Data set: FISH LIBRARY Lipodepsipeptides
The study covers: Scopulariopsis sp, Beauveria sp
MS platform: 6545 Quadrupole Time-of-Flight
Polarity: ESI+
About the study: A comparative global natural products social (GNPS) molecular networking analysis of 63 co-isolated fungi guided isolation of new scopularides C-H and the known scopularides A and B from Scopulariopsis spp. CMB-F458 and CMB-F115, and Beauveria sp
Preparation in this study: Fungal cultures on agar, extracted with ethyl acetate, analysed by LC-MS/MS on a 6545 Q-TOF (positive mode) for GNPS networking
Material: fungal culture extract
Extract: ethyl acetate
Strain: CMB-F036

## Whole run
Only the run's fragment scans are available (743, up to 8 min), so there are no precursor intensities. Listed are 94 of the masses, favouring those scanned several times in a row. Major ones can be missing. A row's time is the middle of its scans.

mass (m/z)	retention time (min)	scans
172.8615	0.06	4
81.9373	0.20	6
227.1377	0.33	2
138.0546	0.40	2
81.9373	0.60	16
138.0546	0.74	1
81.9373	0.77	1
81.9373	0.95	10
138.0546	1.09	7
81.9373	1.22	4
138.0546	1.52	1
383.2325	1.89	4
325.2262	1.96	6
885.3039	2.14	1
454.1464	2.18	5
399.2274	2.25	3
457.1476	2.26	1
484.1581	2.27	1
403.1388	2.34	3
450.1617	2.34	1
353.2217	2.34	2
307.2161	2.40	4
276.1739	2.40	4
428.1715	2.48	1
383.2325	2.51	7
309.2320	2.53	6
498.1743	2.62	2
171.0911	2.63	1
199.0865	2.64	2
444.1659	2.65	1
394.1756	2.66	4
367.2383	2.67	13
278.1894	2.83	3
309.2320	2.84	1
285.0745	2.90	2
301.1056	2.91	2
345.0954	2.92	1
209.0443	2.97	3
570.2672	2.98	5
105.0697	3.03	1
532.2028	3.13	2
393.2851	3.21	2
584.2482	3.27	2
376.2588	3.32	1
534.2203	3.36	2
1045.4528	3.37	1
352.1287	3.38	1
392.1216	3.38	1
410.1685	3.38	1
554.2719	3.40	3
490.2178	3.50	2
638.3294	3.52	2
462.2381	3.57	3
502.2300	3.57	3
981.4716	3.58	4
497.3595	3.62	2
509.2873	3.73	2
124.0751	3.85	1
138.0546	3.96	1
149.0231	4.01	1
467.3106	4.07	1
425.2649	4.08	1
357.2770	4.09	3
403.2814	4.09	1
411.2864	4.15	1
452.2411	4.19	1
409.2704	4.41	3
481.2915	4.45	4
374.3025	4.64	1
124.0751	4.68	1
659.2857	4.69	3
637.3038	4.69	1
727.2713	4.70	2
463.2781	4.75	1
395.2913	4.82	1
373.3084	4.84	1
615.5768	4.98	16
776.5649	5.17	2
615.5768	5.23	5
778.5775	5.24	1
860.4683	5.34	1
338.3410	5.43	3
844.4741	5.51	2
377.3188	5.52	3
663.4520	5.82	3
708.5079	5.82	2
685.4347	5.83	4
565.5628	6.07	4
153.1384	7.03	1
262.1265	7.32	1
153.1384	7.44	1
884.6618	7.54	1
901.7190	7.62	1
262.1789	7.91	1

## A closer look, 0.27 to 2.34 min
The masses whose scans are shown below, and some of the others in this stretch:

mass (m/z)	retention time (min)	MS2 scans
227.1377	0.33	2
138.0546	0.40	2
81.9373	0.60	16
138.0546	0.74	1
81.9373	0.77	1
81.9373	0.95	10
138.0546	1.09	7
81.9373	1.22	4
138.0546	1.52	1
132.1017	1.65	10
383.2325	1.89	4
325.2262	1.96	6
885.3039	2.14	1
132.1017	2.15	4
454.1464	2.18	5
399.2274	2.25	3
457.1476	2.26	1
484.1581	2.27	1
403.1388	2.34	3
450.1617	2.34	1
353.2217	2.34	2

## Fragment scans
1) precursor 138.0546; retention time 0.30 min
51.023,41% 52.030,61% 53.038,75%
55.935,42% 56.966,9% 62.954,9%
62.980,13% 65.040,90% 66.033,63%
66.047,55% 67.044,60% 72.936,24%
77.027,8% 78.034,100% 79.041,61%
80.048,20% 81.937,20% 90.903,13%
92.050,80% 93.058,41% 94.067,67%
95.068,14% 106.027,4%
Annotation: Composition C7H8NO2+; not identified further. Class: Pyridines and derivatives.
Peaks:
92.050: C6H6N+ (loss of CH2O2)
80.048: C5H6N+ (loss of C2H2O2)
78.034: C5H4N+ (loss of C2H4O2)
66.033: C4H4N+ (loss of C3H4O2)
65.040: C5H5+ (loss of C2H3NO2)
53.038: C4H5+ (loss of C3H3NO2)
51.023: C4H3+ (loss of C3H5NO2)

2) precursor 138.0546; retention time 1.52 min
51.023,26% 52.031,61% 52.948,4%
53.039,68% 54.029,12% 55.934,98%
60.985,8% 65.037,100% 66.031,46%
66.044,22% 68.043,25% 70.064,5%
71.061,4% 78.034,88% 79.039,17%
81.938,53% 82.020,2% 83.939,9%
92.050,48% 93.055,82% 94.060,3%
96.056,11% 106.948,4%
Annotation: Composition C7H8NO2+; not identified further. Class: Pyridines and derivatives.
Peaks:
92.050: C6H6N+ (loss of CH2O2)
78.034: C5H4N+ (loss of C2H4O2)
65.037: C5H5+ (loss of C2H3NO2)
53.039: C4H5+ (loss of C3H3NO2)
51.023: C4H3+ (loss of C3H5NO2)

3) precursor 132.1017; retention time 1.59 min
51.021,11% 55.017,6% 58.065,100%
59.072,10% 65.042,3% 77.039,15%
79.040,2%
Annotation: Composition C6H14NO2+; not identified further.
Peaks:
58.065: C3H8N+ (loss of C3H6O2)
55.017: C3H3O+
51.021: C4H3+
Candidates, with the chance of each:
Alanine betaine, CC(C(=O)[O-])[N+](C)(C)C as [M+H]+, p=0.29
(2-methoxy-2-oxoethyl)-trimethylazanium, COC(=O)C[N+](C)(C)C as [M]+, p=0.06
Beta-alanine betaine, C[N+](C)(C)CCC(=O)[O-] as [M+H]+, p=0.05
(3-hydroxy-2-oxopropyl)-trimethylazanium, C[N+](C)(C)CC(=O)CO as [M]+, p=0.03
other, p=0.57

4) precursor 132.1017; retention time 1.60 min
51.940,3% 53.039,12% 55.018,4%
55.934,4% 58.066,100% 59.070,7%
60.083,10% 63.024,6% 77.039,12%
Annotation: Composition C6H14NO2+; not identified further.
Peaks:
63.024: C5H3+
58.066: C3H8N+ (loss of C3H6O2)
55.018: C3H3O+
53.039: C4H5+
Candidates, with the chance of each:
Alanine betaine, CC(C(=O)[O-])[N+](C)(C)C as [M+H]+, p=0.28
(2-methoxy-2-oxoethyl)-trimethylazanium, COC(=O)C[N+](C)(C)C as [M]+, p=0.06
Beta-alanine betaine, C[N+](C)(C)CCC(=O)[O-] as [M+H]+, p=0.05
(3-hydroxy-2-oxopropyl)-trimethylazanium, C[N+](C)(C)CC(=O)CO as [M]+, p=0.03
other, p=0.58

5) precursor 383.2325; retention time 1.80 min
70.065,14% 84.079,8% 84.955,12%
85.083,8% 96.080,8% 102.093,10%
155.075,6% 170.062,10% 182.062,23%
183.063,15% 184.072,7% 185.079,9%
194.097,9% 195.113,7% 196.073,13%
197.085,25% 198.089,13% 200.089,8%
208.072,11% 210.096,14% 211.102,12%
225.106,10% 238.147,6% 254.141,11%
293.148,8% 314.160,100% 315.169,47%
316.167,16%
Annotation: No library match. Formula: undetermined. Losses from the precursor: C5H8 to 315.169. Low-mass fragments fit 84.079 C5H10N+, 70.065 C4H8N+.

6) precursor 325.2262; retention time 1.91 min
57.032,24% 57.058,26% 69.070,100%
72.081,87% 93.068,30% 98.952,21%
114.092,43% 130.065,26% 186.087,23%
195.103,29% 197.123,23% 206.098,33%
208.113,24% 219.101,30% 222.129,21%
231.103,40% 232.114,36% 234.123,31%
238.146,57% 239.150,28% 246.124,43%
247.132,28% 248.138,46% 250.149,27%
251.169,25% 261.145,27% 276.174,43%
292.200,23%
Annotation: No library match. Formula candidates: C21H29N2O+ 0.43. Low-mass fragments fit 72.081 C4H10N+, 69.070 C5H9+, 57.032 C3H5O+.

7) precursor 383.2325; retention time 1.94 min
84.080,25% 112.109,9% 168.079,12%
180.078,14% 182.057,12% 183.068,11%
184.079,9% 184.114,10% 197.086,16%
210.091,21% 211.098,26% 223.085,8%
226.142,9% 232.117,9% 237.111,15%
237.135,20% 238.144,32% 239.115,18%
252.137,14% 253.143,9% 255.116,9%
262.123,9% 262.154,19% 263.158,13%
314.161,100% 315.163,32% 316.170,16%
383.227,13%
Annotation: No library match. Formula candidates: C23H31N2O3+ 0.22. Low-mass fragments fit 84.080 C5H10N+.

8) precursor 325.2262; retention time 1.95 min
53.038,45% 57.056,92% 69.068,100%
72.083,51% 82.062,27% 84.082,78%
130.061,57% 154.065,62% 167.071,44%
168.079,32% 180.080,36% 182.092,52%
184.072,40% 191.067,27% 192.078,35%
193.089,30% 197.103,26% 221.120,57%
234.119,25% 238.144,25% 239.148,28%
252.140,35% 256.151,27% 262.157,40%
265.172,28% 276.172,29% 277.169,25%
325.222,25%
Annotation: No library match. Formula candidates: C21H29N2O+ 0.58. Assuming C21H29N2O+: assigned ions: 277.169 C19H21N2+, 276.172 C20H22N+, 265.172 C18H21N2+, 262.157 C19H20N+, 252.140 C17H18NO+, 180.080 C13H10N+, 168.079 C12H10N+, 154.065 C11H8N+, 84.082 C5H10N+, 69.068 C5H9+, 53.038 C4H5+.

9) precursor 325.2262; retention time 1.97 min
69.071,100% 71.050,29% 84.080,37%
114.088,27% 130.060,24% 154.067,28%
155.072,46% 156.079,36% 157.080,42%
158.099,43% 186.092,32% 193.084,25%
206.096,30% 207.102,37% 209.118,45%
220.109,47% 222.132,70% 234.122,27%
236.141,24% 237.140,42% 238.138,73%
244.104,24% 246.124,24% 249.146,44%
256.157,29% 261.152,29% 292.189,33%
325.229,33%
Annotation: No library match. Formula: undetermined. Low-mass fragments fit 84.080 C5H10N+, 71.050 C4H7O+, 69.071 C5H9+.

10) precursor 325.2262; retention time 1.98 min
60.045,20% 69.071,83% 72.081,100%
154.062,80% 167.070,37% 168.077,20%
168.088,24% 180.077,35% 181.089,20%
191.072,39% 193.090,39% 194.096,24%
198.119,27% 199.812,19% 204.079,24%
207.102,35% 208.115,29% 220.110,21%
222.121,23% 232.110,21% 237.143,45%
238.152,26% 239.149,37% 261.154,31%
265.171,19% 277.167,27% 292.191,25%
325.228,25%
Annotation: Best ion formula, uncertain: C21H29N2O+. Much of the strong signal is not assigned to this ion.

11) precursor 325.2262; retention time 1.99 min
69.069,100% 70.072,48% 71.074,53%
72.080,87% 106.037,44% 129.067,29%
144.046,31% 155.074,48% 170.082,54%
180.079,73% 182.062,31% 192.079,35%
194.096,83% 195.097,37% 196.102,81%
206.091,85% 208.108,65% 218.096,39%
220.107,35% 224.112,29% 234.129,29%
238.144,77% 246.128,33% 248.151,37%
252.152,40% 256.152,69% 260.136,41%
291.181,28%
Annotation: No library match. Formula: undetermined. Low-mass fragments fit 72.080 C4H10N+, 69.069 C5H9+.

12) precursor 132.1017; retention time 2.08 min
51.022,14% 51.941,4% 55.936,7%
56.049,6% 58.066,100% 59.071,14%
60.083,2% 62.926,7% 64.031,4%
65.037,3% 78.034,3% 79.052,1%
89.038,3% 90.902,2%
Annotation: C6H14NO2+; most likely C6H13NO2 as [M+H]+. No structure assigned.
Peaks:
58.066: C3H8N+ (loss of C3H6O2)
56.049: C3H6N+ (loss of C3H8O2)
51.022: C4H3+
Candidates, with the chance of each:
Alanine betaine, CC(C(=O)[O-])[N+](C)(C)C as [M+H]+, p=0.32
(2-methoxy-2-oxoethyl)-trimethylazanium, COC(=O)C[N+](C)(C)C as [M]+, p=0.07
Beta-alanine betaine, C[N+](C)(C)CCC(=O)[O-] as [M+H]+, p=0.04
(3-hydroxy-2-oxopropyl)-trimethylazanium, C[N+](C)(C)CC(=O)CO as [M]+, p=0.04
other, p=0.53

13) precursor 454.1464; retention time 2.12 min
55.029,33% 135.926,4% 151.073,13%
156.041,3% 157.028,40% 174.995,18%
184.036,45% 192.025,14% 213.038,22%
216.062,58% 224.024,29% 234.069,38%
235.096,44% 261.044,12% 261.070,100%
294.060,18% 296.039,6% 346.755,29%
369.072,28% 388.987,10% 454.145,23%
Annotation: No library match. Formula candidates: C20H20N7O6+ 0.12. Low-mass fragments fit 55.029 C2H3N2+.

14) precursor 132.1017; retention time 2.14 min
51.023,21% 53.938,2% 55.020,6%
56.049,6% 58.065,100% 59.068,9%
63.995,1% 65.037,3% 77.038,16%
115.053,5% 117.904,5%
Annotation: C6H14NO2+; most likely C6H13NO2 as [M+H]+. No structure assigned.
Peaks:
58.065: C3H8N+ (loss of C3H6O2)
56.049: C3H6N+ (loss of C3H8O2)
51.023: C4H3+
Candidates, with the chance of each:
Alanine betaine, CC(C(=O)[O-])[N+](C)(C)C as [M+H]+, p=0.33
(2-methoxy-2-oxoethyl)-trimethylazanium, COC(=O)C[N+](C)(C)C as [M]+, p=0.07
Beta-alanine betaine, C[N+](C)(C)CCC(=O)[O-] as [M+H]+, p=0.04
(3-hydroxy-2-oxopropyl)-trimethylazanium, C[N+](C)(C)CC(=O)CO as [M]+, p=0.04
other, p=0.52

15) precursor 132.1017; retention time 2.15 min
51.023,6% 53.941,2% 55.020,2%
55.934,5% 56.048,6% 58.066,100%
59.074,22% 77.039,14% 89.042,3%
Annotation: C6H14NO2+; most likely C6H13NO2 as [M+H]+. No structure assigned.
Peaks:
58.066: C3H8N+ (loss of C3H6O2)
56.048: C3H6N+ (loss of C3H8O2)
51.023: C4H3+
Candidates, with the chance of each:
Alanine betaine, CC(C(=O)[O-])[N+](C)(C)C as [M+H]+, p=0.33
(2-methoxy-2-oxoethyl)-trimethylazanium, COC(=O)C[N+](C)(C)C as [M]+, p=0.07
Beta-alanine betaine, C[N+](C)(C)CCC(=O)[O-] as [M+H]+, p=0.04
(3-hydroxy-2-oxopropyl)-trimethylazanium, C[N+](C)(C)CC(=O)CO as [M]+, p=0.04
other, p=0.52

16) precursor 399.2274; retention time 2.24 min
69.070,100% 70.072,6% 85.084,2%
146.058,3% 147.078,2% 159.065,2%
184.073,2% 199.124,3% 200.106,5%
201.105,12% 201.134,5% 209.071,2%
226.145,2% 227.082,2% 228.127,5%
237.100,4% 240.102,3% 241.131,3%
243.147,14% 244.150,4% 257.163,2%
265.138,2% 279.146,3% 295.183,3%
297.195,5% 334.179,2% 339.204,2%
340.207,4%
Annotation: [M+H]+ of C23H30N2O4; best candidate, uncertain: Secofumigaclavine B, C=CC(C)(C)C(=O)Nc1cccc2c1C(=O)CC1C2C(OC(C)=O)C(C)CN1C.
Peaks:
297.195: C19H25N2O+
243.147: C15H19N2O+
200.106: C13H14NO+
69.070: C5H9+
Candidates for C23H30N2O4 [M+H]+, with the chance of each:
Secofumigaclavine B, C=CC(C)(C)C(=O)Nc1cccc2c1C(=O)CC1C2C(OC(C)=O)C(C)CN1C, p=0.62
other, p=0.38

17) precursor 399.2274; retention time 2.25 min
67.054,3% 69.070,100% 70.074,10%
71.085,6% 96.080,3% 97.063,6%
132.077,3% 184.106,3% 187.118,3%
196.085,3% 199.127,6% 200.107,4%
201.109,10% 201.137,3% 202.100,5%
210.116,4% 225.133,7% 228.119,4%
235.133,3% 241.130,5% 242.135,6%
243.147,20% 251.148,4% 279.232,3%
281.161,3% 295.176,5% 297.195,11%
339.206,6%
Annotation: [M+H]+ of C23H30N2O4; best candidate, uncertain: Secofumigaclavine B, C=CC(C)(C)C(=O)Nc1cccc2c1C(=O)CC1C2C(OC(C)=O)C(C)CN1C. A better scan would help confirm this.
Peaks:
339.206: C21H27N2O2+ (loss of C2H4O2)
297.195: C19H25N2O+
243.147: C15H19N2O+
97.063: C6H9O+
71.085: C5H11+
69.070: C5H9+
Candidates for C23H30N2O4 [M+H]+, with the chance of each:
Secofumigaclavine B, C=CC(C)(C)C(=O)Nc1cccc2c1C(=O)CC1C2C(OC(C)=O)C(C)CN1C, p=0.60
other, p=0.40

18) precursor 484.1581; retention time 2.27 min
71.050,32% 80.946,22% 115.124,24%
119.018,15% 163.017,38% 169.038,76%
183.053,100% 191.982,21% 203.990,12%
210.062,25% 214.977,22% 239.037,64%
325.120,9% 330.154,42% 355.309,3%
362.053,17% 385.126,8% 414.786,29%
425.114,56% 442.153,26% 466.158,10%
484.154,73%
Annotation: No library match. Formula candidates: C21H27N5NaO5S+ 0.11. Low-mass fragments fit 115.124 C6H15N2+.

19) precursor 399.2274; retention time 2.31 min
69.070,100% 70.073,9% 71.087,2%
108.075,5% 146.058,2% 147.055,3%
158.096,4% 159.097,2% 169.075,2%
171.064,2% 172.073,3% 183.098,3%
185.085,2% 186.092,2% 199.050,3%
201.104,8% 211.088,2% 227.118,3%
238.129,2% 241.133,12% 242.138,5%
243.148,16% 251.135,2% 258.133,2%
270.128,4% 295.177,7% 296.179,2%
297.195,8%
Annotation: [M+H]+ of C23H30N2O4; best candidate, uncertain: Secofumigaclavine B, C=CC(C)(C)C(=O)Nc1cccc2c1C(=O)CC1C2C(OC(C)=O)C(C)CN1C.
Peaks:
297.195: C19H25N2O+
243.148: C15H19N2O+
241.133: C15H17N2O+
201.104: C12H13N2O+
158.096: C11H12N+
69.070: C5H9+
Candidates for C23H30N2O4 [M+H]+, with the chance of each:
Secofumigaclavine B, C=CC(C)(C)C(=O)Nc1cccc2c1C(=O)CC1C2C(OC(C)=O)C(C)CN1C, p=0.62
other, p=0.38

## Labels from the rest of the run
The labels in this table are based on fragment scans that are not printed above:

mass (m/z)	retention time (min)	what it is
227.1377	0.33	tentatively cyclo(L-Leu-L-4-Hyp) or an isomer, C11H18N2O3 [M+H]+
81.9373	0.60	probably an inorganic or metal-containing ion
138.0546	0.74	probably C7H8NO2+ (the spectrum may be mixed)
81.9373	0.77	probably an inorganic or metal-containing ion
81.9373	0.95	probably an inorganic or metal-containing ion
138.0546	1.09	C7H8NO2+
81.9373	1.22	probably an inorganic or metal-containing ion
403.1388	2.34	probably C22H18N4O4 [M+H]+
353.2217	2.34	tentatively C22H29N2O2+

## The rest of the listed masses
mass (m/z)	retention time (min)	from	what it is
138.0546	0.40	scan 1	C7H8NO2+
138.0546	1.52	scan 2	C7H8NO2+
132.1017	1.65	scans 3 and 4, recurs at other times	C6H14NO2+ (perhaps background, or a peak's tail)
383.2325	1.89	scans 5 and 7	not assigned
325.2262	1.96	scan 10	tentatively C21H29N2O+ (the spectrum may be mixed)
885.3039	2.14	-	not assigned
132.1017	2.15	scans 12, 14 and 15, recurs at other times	probably C6H13NO2 [M+H]+ (perhaps background, or a peak's tail)
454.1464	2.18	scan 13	not assigned
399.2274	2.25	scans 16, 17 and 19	tentatively Secofumigaclavine B, C23H30N2O4 [M+H]+
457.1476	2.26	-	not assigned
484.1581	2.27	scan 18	not assigned
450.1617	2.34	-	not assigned